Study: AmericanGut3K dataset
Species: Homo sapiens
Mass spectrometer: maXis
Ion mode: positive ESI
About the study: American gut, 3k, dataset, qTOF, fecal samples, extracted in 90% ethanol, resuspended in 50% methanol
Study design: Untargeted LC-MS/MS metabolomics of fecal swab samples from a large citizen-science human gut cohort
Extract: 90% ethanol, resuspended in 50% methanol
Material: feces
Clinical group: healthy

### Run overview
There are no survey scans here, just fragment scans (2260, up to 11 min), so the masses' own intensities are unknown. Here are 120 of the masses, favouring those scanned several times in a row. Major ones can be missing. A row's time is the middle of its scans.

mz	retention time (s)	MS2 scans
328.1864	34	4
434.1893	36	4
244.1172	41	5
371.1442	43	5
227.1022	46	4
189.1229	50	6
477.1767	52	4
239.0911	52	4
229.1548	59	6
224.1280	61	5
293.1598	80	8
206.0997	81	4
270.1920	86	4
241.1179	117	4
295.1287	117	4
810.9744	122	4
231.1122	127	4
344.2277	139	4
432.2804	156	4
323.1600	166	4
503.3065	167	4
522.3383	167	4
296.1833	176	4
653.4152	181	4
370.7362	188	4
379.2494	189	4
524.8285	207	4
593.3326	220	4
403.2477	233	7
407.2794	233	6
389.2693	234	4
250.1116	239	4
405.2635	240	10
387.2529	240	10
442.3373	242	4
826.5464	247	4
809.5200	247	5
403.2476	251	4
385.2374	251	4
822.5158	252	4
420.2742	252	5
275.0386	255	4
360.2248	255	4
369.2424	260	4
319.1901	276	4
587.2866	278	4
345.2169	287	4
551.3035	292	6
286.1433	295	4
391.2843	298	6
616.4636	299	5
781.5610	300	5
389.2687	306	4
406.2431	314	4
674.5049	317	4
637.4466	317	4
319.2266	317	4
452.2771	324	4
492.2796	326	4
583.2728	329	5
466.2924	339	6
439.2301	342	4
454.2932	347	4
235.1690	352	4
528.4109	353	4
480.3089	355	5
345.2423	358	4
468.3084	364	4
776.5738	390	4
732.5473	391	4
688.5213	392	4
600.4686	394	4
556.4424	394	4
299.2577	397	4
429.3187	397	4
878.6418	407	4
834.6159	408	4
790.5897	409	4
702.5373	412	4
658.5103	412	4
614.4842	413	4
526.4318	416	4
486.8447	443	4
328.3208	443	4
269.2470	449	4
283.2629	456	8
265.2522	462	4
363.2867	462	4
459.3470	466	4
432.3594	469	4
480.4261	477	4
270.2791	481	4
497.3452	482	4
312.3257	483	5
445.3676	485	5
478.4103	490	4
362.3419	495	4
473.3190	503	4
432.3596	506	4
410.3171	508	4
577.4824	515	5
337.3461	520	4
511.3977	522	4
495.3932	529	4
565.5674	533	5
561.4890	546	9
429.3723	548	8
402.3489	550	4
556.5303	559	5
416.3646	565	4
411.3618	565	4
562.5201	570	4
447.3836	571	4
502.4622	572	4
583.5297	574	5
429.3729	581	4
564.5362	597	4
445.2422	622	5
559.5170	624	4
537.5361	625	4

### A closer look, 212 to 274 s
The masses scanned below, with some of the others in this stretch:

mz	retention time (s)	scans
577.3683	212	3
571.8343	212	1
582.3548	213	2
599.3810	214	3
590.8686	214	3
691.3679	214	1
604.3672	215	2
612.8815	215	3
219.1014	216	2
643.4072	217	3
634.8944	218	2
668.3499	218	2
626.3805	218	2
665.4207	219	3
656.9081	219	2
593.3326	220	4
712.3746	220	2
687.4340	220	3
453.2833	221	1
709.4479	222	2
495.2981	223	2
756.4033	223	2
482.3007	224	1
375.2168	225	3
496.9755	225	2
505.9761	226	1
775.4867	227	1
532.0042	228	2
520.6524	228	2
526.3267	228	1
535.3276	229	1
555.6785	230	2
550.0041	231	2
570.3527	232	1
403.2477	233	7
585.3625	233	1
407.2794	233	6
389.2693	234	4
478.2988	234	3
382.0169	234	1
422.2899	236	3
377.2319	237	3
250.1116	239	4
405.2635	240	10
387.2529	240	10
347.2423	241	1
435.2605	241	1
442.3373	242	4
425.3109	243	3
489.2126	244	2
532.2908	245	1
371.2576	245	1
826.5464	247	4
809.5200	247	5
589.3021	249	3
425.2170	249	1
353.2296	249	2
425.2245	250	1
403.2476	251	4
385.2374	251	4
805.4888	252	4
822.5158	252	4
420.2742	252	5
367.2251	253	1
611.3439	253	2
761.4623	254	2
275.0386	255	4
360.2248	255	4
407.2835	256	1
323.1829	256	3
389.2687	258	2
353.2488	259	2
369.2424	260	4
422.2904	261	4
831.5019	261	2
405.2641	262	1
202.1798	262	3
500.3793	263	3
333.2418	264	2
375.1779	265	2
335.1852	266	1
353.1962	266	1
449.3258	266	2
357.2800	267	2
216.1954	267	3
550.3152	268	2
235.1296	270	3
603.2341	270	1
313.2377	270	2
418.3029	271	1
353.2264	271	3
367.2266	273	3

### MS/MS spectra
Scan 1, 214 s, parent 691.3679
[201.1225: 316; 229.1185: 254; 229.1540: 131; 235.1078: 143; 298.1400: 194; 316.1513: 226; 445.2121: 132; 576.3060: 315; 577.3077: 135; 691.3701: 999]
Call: Formula: undetermined. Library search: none.

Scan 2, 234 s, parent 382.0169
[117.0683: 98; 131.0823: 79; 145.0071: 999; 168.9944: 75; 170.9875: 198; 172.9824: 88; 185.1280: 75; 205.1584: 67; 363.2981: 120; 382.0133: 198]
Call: Tentative composition C14H12N3O6S2+. (p = 0.65).
Peaks: 382.0133 C14H12N3O6S2+ (precursor); 168.9944 C7H5O3S+; 145.0071 C4H5N2O2S+

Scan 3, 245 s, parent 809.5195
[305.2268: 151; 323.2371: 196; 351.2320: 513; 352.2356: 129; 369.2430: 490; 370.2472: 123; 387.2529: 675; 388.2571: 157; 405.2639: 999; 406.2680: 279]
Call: Ion formula C48H73O10+; adduct and structure open. (p = 1.00). Likely class: Steroids and steroid derivatives.
Peaks: 405.2639 C24H37O5+; 387.2529 C24H35O4+; 369.2430 C24H33O3+; 351.2320 C24H31O2+; 323.2371 C23H31O+; 305.2268 C23H29+

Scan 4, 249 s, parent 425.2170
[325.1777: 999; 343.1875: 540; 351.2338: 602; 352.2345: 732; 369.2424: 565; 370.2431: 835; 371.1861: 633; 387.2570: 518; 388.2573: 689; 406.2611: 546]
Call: Precursor loses 3 H2O to 371.1861. Formula: undetermined. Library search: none.

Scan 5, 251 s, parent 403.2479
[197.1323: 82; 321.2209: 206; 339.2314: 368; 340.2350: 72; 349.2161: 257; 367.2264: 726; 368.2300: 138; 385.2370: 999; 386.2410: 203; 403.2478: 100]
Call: Level 2: Dehydrocholic acid | C24H34O5 | [M+H]+ | CC(CCC(=O)O)C1CCC2C3C(=O)CC4CC(=O)CCC4(C)C3CC(=O)C12C No standard was run, so an isomer is possible.
Peaks: 403.2478 C24H35O5+ (precursor); 385.2370 C24H33O4+ loss of H2O; 367.2264 C24H31O3+ loss of 2 H2O; 349.2161 C24H29O2+ loss of 3 H2O; 339.2314 C23H31O2+ loss of CH2O2 + H2O; 321.2209 C23H29O+; 197.1323 C15H17+

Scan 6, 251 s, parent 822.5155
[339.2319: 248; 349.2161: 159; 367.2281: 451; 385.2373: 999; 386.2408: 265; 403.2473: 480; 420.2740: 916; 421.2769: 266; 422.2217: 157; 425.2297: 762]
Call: Comes out with scan 5, and the two masses fit one molecule, C24H34O5, as [M+H]+ there and [2M+NH4]+ here. Likely Dehydrocholic acid, CC(CCC(=O)O)C1CCC2C3C(=O)CC4CC(=O)CCC4(C)C3CC(=O)C12C or a close isomer (C24H34O5, [2M+NH4]+). This ion alone may not settle the call. (p = 0.84).
Peaks: 425.2297 C26H33O5+; 422.2217 C30H30O2+•; 420.2740 C24H38NO5+; 403.2473 C24H35O5+; 385.2373 C24H33O4+; 367.2281 C27H29N+•; 349.2161 C24H29O2+; 339.2319 C23H31O2+

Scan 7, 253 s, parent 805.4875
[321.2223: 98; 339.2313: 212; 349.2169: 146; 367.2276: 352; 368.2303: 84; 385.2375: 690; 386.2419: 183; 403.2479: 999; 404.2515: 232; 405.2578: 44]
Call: Comes out with scan 5, and together they fit one molecule, C24H34O5, as [M+H]+ there and [2M+H]+ here. That would make the ion C48H69O10+.
Peaks: 405.2578 C31H33+; 403.2479 C24H35O5+; 385.2375 C24H33O4+; 367.2276 C24H31O3+; 349.2169 C24H29O2+; 339.2313 C23H31O2+

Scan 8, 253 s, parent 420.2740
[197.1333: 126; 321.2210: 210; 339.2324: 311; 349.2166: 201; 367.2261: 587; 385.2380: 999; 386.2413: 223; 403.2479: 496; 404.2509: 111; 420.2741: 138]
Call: Appears at about the same time as scan 5, and together they fit one molecule, C24H34O5, as [M+H]+ there and [M+NH4]+ here. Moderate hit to Dehydrocholic acid, CC(CCC(=O)O)C1CCC2C3C(=O)CC4CC(=O)CCC4(C)C3CC(=O)C12C; C24H34O5 as [M+NH4]+. The formula is firmer than the structure. (Steroids and steroid derivatives).
Peaks: 420.2741 C24H38NO5+ (precursor); 403.2479 C24H35O5+ loss of NH3; 385.2380 C24H33O4+ loss of H2O + NH3; 367.2261 C24H31O3+ loss of 2 H2O + NH3; 349.2166 C24H29O2+; 339.2324 C23H31O2+; 321.2210 C23H29O+

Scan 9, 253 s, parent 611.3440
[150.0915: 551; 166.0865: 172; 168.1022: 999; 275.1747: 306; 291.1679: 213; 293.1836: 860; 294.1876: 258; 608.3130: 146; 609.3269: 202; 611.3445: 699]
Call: C33H47N4O7+; most likely C33H46N4O7 as [M+H]+. No structure assigned. (p = 0.80).
Peaks: 611.3445 C33H47N4O7+ (precursor); 275.1747 C16H23N2O2+; 168.1022 C9H14NO2+; 166.0865 C9H12NO2+; 150.0915 C9H12NO+

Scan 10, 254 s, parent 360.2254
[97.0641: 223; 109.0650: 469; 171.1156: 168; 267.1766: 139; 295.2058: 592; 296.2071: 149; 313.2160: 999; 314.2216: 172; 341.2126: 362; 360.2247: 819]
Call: By mass alone: 109.0650 C7H9O+. Formula: undetermined. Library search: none.

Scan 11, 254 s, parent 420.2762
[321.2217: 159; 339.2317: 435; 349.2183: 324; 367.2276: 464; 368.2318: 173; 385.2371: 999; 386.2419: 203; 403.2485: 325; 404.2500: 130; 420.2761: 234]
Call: Appears at about the same time as scan 5, and together they fit one molecule, C24H34O5, as [M+H]+ there and [M+NH4]+ here. Likely Dehydrocholic acid, CC(CCC(=O)O)C1CCC2C3C(=O)CC4CC(=O)CCC4(C)C3CC(=O)C12C or a close isomer (C24H34O5, [M+NH4]+). (p = 0.85). Likely class: Steroids and steroid derivatives.
Peaks: 420.2761 C24H38NO5+ (precursor); 403.2485 C24H35O5+ loss of NH3; 385.2371 C24H33O4+ loss of H2O + NH3; 367.2276 C24H31O3+ loss of 2 H2O + NH3; 339.2317 C23H31O2+; 321.2217 C23H29O+
Structure candidates for C24H34O5 [M+NH4]+, most likely first: Dehydrocholic acid, CC(CCC(=O)O)C1CCC2C3C(=O)CC4CC(=O)CCC4(C)C3CC(=O)C12C, p=0.35; CC(CCC(=O)O)C1CCC2C3CC(=O)C4CC(=O)CCC4(C)C3CC(=O)C12C, p=0.17; 3,12,15-Trioxo-5beta-cholan-24-oic Acid, CC(CCC(=O)O)C1CC(=O)C2C3CCC4CC(=O)CCC4(C)C3CC(=O)C12C, p=0.08; CC12C(=O)CC3C(C(=O)CC4(C)CC(=O)CCC34C)C1CCC2CCCC(=O)O, p=0.04; none of these, p=0.36

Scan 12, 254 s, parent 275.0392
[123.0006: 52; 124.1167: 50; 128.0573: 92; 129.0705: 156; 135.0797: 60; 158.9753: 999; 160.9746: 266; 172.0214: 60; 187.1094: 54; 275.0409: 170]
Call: Tentative composition C16H13Cl2+. A better scan would help confirm this. (p = 0.79).
Peaks: 275.0409 C16H13Cl2+ (precursor); 158.9753 C7H5Cl2+; 129.0705 C10H9+

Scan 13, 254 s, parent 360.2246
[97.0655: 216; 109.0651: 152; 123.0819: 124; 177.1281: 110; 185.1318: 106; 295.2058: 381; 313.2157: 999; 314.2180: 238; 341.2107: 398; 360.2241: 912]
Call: By mass alone: 109.0651 C7H9O+. Formula: undetermined. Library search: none.

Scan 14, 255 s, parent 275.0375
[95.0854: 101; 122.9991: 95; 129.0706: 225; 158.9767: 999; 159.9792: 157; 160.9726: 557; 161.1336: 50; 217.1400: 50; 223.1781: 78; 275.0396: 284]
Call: Tentative composition C16H13Cl2+. A better scan would help confirm this. (p = 0.89).
Peaks: 275.0396 C16H13Cl2+ (precursor); 158.9767 C7H5Cl2+; 129.0706 C10H9+; 122.9991 C7H4Cl+

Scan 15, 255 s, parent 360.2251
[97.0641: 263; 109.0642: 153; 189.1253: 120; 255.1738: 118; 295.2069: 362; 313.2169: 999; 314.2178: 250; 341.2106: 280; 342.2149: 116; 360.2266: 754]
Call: Formula: undetermined. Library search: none.

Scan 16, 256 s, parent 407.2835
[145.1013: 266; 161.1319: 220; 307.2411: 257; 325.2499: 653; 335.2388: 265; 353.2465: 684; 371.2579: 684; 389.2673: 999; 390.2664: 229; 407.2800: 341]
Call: By mass alone: 161.1319 C12H17+, 145.1013 C11H13+. Formula: undetermined. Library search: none.

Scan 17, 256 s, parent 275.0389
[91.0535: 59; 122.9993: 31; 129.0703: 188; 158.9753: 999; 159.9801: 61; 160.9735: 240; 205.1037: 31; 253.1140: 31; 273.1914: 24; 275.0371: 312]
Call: Tentative composition C16H13Cl2+. (p = 0.80).
Peaks: 275.0371 C16H13Cl2+ (precursor); 158.9753 C7H5Cl2+; 129.0703 C10H9+; 91.0535 C7H7+

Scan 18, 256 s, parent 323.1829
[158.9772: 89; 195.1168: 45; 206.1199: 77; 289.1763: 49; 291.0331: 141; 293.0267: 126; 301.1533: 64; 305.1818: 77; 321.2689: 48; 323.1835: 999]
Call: Tentative composition C16H28NaO5+. This ion alone may not settle the call.

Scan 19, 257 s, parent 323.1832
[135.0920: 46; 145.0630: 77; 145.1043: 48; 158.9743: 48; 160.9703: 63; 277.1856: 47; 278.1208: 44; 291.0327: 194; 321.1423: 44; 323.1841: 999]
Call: Tentative composition C16H28NaO5+. This ion alone may not settle the call.

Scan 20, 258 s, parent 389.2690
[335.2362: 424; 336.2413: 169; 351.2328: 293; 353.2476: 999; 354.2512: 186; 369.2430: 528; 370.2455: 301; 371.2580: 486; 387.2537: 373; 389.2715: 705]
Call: Precursor loses H2O to 371.2580, 2 H2O to 353.2476, 3 H2O to 335.2362. Tentative formulas, best first: C24H37O4+ 0.94. If C24H37O4+: fragment formulas: 371.2580 C24H35O3+, 353.2476 C24H33O2+, 335.2362 C24H31O+. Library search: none.

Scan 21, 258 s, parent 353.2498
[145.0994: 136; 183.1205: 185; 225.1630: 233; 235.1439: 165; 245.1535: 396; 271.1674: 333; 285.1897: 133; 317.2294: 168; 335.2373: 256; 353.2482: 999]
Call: Precursor loses 2 H2O to 317.2294. Formula: undetermined. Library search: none.

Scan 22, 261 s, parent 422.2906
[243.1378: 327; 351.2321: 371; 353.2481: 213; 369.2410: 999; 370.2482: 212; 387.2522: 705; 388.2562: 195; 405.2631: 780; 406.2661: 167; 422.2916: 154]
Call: Likely 3a-7,12-diketo-cholanic-acid, CC(CCC(=O)O)C1CCC2C3C(=O)CC4CC(O)CCC4(C)C3CC(=O)C12C or a close isomer (C24H36O5, [M+NH4]+). (p = 0.75). Likely class: Steroids and steroid derivatives.
Peaks: 422.2916 C24H40NO5+ (precursor); 405.2631 C24H37O5+ loss of NH3; 387.2522 C24H35O4+ loss of H2O + NH3; 370.2482 C24H34O3+•; 369.2410 C24H33O3+ loss of 2 H2O + NH3; 351.2321 C24H31O2+
Structure candidates for C24H36O5 [M+NH4]+, most likely first: 3a-7,12-diketo-cholanic-acid, CC(CCC(=O)O)C1CCC2C3C(=O)CC4CC(O)CCC4(C)C3CC(=O)C12C, p=0.38; 3alpha-Hydroxy-1,7-dioxo-5beta-cholan-24-oic Acid, CC(CCC(=O)O)C1CCC2C3C(=O)CC4CC(O)CC(=O)C4(C)C3CCC12C, p=0.06; CC12CCC(O)CC1CC(=O)C1(C)C2CC(=O)C2(C)C(CCCC(=O)O)CCC21, p=0.03; none of these, p=0.53

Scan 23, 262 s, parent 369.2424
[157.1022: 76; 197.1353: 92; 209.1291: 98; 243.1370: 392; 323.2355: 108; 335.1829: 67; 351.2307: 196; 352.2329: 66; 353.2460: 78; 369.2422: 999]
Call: Appears at about the same time as scan 22, and the two masses fit one molecule, C24H36O5, as [M+NH4]+ there and [M+H-2H2O]+ here. That would make the ion C24H33O3+.
Peaks: 369.2422 C24H33O3+ (precursor); 351.2307 C24H31O2+ loss of H2O; 323.2355 C23H31O+ loss of CH2O2; 243.1370 C16H19O2+

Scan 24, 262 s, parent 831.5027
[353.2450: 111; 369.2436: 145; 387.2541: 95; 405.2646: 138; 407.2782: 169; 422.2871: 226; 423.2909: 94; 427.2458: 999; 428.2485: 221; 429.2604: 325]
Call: Comes out with scan 22, and together they fit one molecule, C24H36O5, as [M+NH4]+ there and [2M+Na]+ here. So this ion is probably C48H72NaO10+.
Peaks: 429.2604 C24H38NaO5+; 407.2782 C24H39O5+; 405.2646 C24H37O5+; 387.2541 C24H35O4+; 353.2450 C22H34NaO2+

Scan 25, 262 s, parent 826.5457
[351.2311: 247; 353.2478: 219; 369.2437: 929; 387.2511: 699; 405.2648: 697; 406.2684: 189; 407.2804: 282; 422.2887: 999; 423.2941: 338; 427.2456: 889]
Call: Likely 3a-7,12-diketo-cholanic-acid, CC(CCC(=O)O)C1CCC2C3C(=O)CC4CC(O)CCC4(C)C3CC(=O)C12C or a close isomer (C24H36O5, [2M+NH4]+). (p = 0.70). Likely class: Steroids and steroid derivatives. This ion alone may not settle the call.
Peaks: 427.2456 C26H35O5+; 422.2887 C24H40NO5+; 407.2804 C27H37NO2+•; 405.2648 C27H35NO2+•; 387.2511 C24H35O4+; 369.2437 C27H31N+•; 353.2478 C24H33O2+; 351.2311 C24H31O2+

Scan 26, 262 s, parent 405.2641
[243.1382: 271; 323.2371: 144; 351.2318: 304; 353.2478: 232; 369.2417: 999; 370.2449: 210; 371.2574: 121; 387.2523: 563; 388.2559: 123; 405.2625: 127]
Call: Appears at about the same time as scan 22, and together they fit one molecule, C24H36O5, as [M+NH4]+ there and [M+H]+ here. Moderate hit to 3a-7,12-diketo-cholanic-acid, CC(CCC(=O)O)C1CCC2C3C(=O)CC4CC(O)CCC4(C)C3CC(=O)C12C; C24H36O5 as [M+H]+. The formula is firmer than the structure. The spectrum does not separate it from CC(CCC(=O)O)C1CCC2C3C(=O)C(=O)C4CC(O)CCC4(C)C3CCC12C.
Peaks: 405.2625 C24H37O5+ (precursor); 387.2523 C24H35O4+ loss of H2O; 369.2417 C24H33O3+ loss of 2 H2O; 351.2318 C24H31O2+ loss of 3 H2O; 323.2371 C23H31O+; 243.1382 C16H19O2+

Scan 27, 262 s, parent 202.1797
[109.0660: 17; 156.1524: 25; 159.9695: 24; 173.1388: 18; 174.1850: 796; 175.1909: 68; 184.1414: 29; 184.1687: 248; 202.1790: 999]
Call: C11H24NO2+; most likely C11H23NO2 as [M+H]+. No structure assigned. (p = 0.96).
Peaks: 202.1790 C11H24NO2+ (precursor); 184.1687 C11H22NO+ loss of H2O; 174.1850 C10H24NO+ loss of CO
Structure candidates for C11H23NO2 [M+H]+, most likely first: CCCCCCCCN(C=O)CCO (in silico), p=0.18; none of these, p=0.82

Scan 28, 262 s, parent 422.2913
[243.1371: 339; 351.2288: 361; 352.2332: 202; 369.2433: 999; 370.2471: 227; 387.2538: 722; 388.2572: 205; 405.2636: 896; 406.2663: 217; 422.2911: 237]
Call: Likely 3a-7,12-diketo-cholanic-acid, CC(CCC(=O)O)C1CCC2C3C(=O)CC4CC(O)CCC4(C)C3CC(=O)C12C or a close isomer (C24H36O5, [M+NH4]+). (p = 0.74). Likely class: Steroids and steroid derivatives.
Peaks: 422.2911 C24H40NO5+ (precursor); 405.2636 C24H37O5+ loss of NH3; 387.2538 C24H35O4+ loss of H2O + NH3; 369.2433 C24H33O3+ loss of 2 H2O + NH3
Structure candidates for C24H36O5 [M+NH4]+, most likely first: 3a-7,12-diketo-cholanic-acid, CC(CCC(=O)O)C1CCC2C3C(=O)CC4CC(O)CCC4(C)C3CC(=O)C12C, p=0.38; 3alpha-Hydroxy-1,7-dioxo-5beta-cholan-24-oic Acid, CC(CCC(=O)O)C1CCC2C3C(=O)CC4CC(O)CC(=O)C4(C)C3CCC12C, p=0.06; CC12CCC(O)CC1CC(=O)C1(C)C2CC(=O)C2(C)C(CCCC(=O)O)CCC21, p=0.03; none of these, p=0.53

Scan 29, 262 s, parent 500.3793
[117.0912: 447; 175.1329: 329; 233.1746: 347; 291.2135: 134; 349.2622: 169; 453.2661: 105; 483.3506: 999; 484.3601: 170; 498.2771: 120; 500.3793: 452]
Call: Likely PPG (8), CC(O)COC(C)COC(C)COC(C)COC(C)COC(C)COC(C)COC(C)CO or a close isomer (C24H50O9, [M+NH4]+). (p = 0.86). Likely class: Organooxygen compounds. A better scan would help confirm this.
Peaks: 500.3793 C24H54NO9+ (precursor); 483.3506 C24H51O9+ loss of NH3; 233.1746 C12H25O4+; 175.1329 C9H19O3+; 117.0912 C6H13O2+
Structure candidates for C24H50O9 [M+NH4]+, most likely first: PPG (8), CC(O)COC(C)COC(C)COC(C)COC(C)COC(C)COC(C)COC(C)CO, p=0.41; CC(O)COC(C)COC(C)COC(C)COCC(C)OCC(C)OCC(C)OCC(C)O, p=0.07; OCCCOCCCOCCCOCCCOCCCOCCCOCCCOCCCO, p=0.03; none of these, p=0.49

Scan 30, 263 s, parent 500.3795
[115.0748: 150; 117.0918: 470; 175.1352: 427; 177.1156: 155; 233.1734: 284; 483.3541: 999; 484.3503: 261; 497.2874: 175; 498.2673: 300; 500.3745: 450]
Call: Ion formula C24H54NO9+; adduct and structure open. A better scan would help confirm this.

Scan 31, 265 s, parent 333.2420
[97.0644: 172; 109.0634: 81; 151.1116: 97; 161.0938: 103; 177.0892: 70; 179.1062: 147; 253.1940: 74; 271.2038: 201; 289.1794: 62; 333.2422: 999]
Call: Ion formula C21H33O3+; adduct and structure open.

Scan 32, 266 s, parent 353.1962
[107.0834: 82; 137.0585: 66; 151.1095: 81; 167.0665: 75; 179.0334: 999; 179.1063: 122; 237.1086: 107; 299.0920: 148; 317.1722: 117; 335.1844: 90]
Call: Tentative composition C19H29O6+. (p = 0.58).
Peaks: 335.1844 C19H27O5+ loss of H2O; 179.1063 C11H15O2+; 179.0334 C9H7O4+; 137.0585 C8H9O2+

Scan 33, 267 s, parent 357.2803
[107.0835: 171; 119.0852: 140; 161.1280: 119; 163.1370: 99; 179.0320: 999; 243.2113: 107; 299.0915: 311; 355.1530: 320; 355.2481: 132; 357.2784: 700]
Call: Tentative composition C24H37O2+. A better scan would help confirm this. Some main peaks are unassigned, so the spectrum may be mixed.

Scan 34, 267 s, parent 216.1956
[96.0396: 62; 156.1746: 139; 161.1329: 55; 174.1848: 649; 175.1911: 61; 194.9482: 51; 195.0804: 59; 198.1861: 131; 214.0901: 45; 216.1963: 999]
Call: C12H26NO2+; most likely C12H25NO2 as [M+H]+. No structure assigned. A better scan would help confirm this. (p = 0.91).
Peaks: 216.1963 C12H26NO2+ (precursor); 174.1848 C10H24NO+ loss of C2H2O; 156.1746 C10H22N+ loss of C2H4O2
Structure candidates for C12H25NO2 [M+H]+, most likely first: CC(=O)NCCCCCCCCCCO (in silico), p=0.09; CCCCCCCCN(CCO)C(C)=O (in silico), p=0.05; none of these, p=0.86

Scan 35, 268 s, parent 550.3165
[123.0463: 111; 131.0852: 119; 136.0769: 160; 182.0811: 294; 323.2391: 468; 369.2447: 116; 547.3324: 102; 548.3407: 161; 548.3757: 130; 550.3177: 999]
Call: Tentative composition C33H44NO6+.

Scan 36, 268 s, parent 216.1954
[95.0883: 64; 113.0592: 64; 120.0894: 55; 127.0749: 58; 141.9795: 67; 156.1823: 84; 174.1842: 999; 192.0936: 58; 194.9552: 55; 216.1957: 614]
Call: C12H26NO2+; most likely C12H25NO2 as [M+H]+. No structure assigned. (p = 0.93). Likely class: Carboxylic acids and derivatives. A better scan would help confirm this.
Peaks: 216.1957 C12H26NO2+ (precursor); 174.1842 C10H24NO+ loss of C2H2O; 113.0592 C6H9O2+
Structure candidates for C12H25NO2 [M+H]+, most likely first: CCCCCCCCN(CCO)C(C)=O (in silico), p=0.18; none of these, p=0.82

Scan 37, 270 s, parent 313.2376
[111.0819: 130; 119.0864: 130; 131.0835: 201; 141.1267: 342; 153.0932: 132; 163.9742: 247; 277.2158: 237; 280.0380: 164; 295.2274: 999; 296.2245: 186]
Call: Ion formula C18H33O4+; adduct and structure open. (p = 0.92).
Peaks: 295.2274 C18H31O3+ loss of H2O; 277.2158 C18H29O2+ loss of 2 H2O; 141.1267 C9H17O+

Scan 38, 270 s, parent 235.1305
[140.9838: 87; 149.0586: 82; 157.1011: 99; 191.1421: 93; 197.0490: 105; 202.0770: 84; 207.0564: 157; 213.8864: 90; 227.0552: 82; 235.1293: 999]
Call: Tentative composition C12H20NaO3+. May be an in-source fragment.

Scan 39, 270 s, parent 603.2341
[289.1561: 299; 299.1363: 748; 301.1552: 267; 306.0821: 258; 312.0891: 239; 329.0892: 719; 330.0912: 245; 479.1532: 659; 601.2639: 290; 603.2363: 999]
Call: Formula: undetermined. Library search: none.

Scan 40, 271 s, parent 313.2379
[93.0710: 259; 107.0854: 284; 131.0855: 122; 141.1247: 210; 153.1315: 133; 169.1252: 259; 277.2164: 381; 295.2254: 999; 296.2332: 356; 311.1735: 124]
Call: Ion formula C18H33O4+; adduct and structure open. (p = 0.92).
Peaks: 295.2254 C18H31O3+ loss of H2O; 277.2164 C18H29O2+ loss of 2 H2O; 131.0855 C10H11+; 107.0854 C8H11+

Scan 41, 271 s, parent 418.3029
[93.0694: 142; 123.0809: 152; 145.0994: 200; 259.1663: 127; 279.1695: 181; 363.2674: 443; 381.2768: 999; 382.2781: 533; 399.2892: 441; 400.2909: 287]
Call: Precursor loses H2O to 400.2909. By mass alone: 123.0809 C8H11O+, 93.0694 C7H9+. Formula: undetermined. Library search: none.

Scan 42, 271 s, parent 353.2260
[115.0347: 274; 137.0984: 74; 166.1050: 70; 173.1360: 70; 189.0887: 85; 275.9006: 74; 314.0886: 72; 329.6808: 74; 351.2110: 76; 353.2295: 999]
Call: Formula: undetermined. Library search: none.

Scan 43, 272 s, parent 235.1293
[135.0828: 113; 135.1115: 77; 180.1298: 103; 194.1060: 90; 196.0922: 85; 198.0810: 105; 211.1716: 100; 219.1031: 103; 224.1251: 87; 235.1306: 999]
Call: Tentative composition C12H20NaO3+. May be an in-source fragment.

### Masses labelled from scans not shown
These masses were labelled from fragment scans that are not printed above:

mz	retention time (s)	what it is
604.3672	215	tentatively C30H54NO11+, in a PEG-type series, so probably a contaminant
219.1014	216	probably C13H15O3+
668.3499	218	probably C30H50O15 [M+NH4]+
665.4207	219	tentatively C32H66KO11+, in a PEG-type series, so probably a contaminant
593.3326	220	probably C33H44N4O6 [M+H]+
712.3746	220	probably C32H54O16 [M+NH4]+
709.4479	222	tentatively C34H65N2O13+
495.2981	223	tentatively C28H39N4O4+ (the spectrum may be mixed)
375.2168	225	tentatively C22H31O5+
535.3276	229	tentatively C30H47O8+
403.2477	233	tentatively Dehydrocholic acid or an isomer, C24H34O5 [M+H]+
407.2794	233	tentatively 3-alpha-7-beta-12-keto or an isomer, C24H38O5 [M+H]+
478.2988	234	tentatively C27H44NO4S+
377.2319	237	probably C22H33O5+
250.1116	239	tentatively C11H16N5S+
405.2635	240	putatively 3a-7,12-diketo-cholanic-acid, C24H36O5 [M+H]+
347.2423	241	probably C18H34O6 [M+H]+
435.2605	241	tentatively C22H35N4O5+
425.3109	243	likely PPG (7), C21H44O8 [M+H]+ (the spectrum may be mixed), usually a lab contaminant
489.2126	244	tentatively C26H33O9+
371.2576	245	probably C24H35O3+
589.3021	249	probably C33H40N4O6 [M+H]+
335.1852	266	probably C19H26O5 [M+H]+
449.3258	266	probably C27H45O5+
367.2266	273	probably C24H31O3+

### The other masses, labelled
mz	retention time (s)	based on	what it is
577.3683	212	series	probably an ethoxylated polymer, one of a series 44.026 Da apart in neutral mass
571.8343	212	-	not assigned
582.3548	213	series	probably an ethoxylated polymer, one of a series 44.026 Da apart in neutral mass
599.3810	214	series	probably an ethoxylated polymer, one of a series 44.026 Da apart in neutral mass
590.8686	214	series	probably an ethoxylated polymer, one of a series 44.026 Da apart in neutral mass
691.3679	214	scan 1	not assigned
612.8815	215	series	probably an ethoxylated polymer, one of a series 44.026 Da apart in neutral mass
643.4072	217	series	probably an ethoxylated polymer, one of a series 44.026 Da apart in neutral mass
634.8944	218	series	probably an ethoxylated polymer, one of a series 44.026 Da apart in neutral mass
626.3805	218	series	probably an ethoxylated polymer, one of a series 44.026 Da apart in neutral mass
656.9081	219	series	probably an ethoxylated polymer, one of a series 44.026 Da apart in neutral mass
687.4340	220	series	probably an ethoxylated polymer, one of a series 44.026 Da apart in neutral mass
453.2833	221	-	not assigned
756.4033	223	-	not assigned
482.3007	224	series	probably an ethoxylated polymer, one of a series 44.026 Da apart in neutral mass
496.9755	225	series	probably an ethoxylated polymer, one of a series 44.026 Da apart in neutral mass
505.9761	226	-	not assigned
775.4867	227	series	probably an ethoxylated polymer, one of a series 44.026 Da apart in neutral mass
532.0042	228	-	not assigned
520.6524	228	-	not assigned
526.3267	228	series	probably an ethoxylated polymer, one of a series 44.026 Da apart in neutral mass
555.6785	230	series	probably an ethoxylated polymer, one of a series 44.026 Da apart in neutral mass
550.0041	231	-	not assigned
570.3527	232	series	probably an ethoxylated polymer, one of a series 44.026 Da apart in neutral mass
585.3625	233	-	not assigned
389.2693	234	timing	probably [M+H-H2O]+ of the molecule that gives 407.2794 (tentatively 3-alpha-7-beta-12-keto or an isomer)
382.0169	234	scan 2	tentatively C14H12N3O6S2+
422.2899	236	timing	probably [M+NH4]+ of the molecule that gives 405.2635 (putatively 3a-7,12-diketo-cholanic-acid)
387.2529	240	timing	probably [M+H-H2O]+ of the molecule that gives 405.2635 (putatively 3a-7,12-diketo-cholanic-acid)
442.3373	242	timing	probably [M+NH4]+ of the molecule that gives 425.3109 (likely PPG (7)), usually a lab contaminant
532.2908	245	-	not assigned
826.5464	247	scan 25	likely 3a-7,12-diketo-cholanic-acid or an isomer, C24H36O5 [2M+NH4]+
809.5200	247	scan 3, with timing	probably [2M+H]+ of the molecule that gives 826.5464 (likely 3a-7,12-diketo-cholanic-acid or an isomer)
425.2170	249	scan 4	not assigned
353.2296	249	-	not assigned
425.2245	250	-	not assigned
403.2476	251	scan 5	putatively Dehydrocholic acid, C24H34O5 [M+H]+
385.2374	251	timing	probably [M+H-H2O]+ of the molecule that gives 403.2476 (putatively Dehydrocholic acid)
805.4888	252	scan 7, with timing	probably [2M+H]+ of the molecule that gives 403.2476 (putatively Dehydrocholic acid)
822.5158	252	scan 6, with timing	probably [2M+NH4]+ of the molecule that gives 403.2476 (putatively Dehydrocholic acid)
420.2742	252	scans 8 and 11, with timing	probably [M+NH4]+ of the molecule that gives 403.2476 (putatively Dehydrocholic acid)
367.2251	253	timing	probably [M+H-2H2O]+ of the molecule that gives 403.2476 (putatively Dehydrocholic acid)
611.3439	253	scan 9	probably C33H46N4O7 [M+H]+
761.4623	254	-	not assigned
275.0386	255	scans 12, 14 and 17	tentatively C16H13Cl2+
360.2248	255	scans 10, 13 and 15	not assigned
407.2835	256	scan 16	not assigned
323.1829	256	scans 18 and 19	tentatively C16H28NaO5+
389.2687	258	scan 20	not assigned
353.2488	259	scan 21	not assigned
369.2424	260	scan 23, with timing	probably [M+H-2H2O]+ of the molecule that gives 422.2904 (likely 3a-7,12-diketo-cholanic-acid or an isomer)
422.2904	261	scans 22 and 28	likely 3a-7,12-diketo-cholanic-acid or an isomer, C24H36O5 [M+NH4]+
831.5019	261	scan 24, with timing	probably [2M+Na]+ of the molecule that gives 422.2904 (likely 3a-7,12-diketo-cholanic-acid or an isomer)
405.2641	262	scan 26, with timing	probably [M+H]+ of the molecule that gives 422.2904 (likely 3a-7,12-diketo-cholanic-acid or an isomer)
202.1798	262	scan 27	probably C11H23NO2 [M+H]+
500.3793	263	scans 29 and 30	likely PPG (8) or an isomer, C24H50O9 [M+NH4]+, usually a lab contaminant
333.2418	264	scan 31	probably C21H33O3+
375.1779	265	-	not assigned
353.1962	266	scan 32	tentatively C19H29O6+
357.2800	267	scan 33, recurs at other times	tentatively C24H37O2+ (the spectrum may be mixed) (perhaps background, or a peak's tail)
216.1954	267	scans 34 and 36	probably C12H25NO2 [M+H]+
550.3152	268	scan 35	tentatively C33H44NO6+
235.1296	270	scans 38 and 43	tentatively C12H20NaO3+
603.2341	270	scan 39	not assigned
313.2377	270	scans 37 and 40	C18H33O4+
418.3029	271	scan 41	not assigned
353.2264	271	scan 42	not assigned

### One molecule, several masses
- At 233 s, 2 masses probably come from one molecule, tentatively 3-alpha-7-beta-12-keto or an isomer (C24H38O5): 407.2794 [M+H]+ and 389.2693 [M+H-H2O]+.
- At 240 s, 3 masses probably come from one molecule, putatively 3a-7,12-diketo-cholanic-acid (C24H36O5): 405.2635 [M+H]+, 422.2899 [M+NH4]+ and 387.2529 [M+H-H2O]+.
- At 243 s, 2 masses probably come from one molecule, likely PPG (7) (C21H44O8), usually a lab contaminant: 425.3109 [M+H]+ and 442.3373 [M+NH4]+.
- At 247 s, 2 masses probably come from one molecule, likely 3a-7,12-diketo-cholanic-acid or an isomer (C24H36O5): 826.5464 [2M+NH4]+ and 809.5200 [2M+H]+.
- At 251 s, 6 masses probably come from one molecule, putatively Dehydrocholic acid (C24H34O5): 403.2476 [M+H]+, 420.2742 [M+NH4]+, 385.2374 [M+H-H2O]+, 367.2251 [M+H-2H2O]+, 805.4888 [2M+H]+ and 822.5158 [2M+NH4]+.
- At 261 s, 4 masses probably come from one molecule, likely 3a-7,12-diketo-cholanic-acid or an isomer (C24H36O5): 422.2904 [M+NH4]+, 405.2641 [M+H]+, 369.2424 [M+H-2H2O]+ and 831.5019 [2M+Na]+.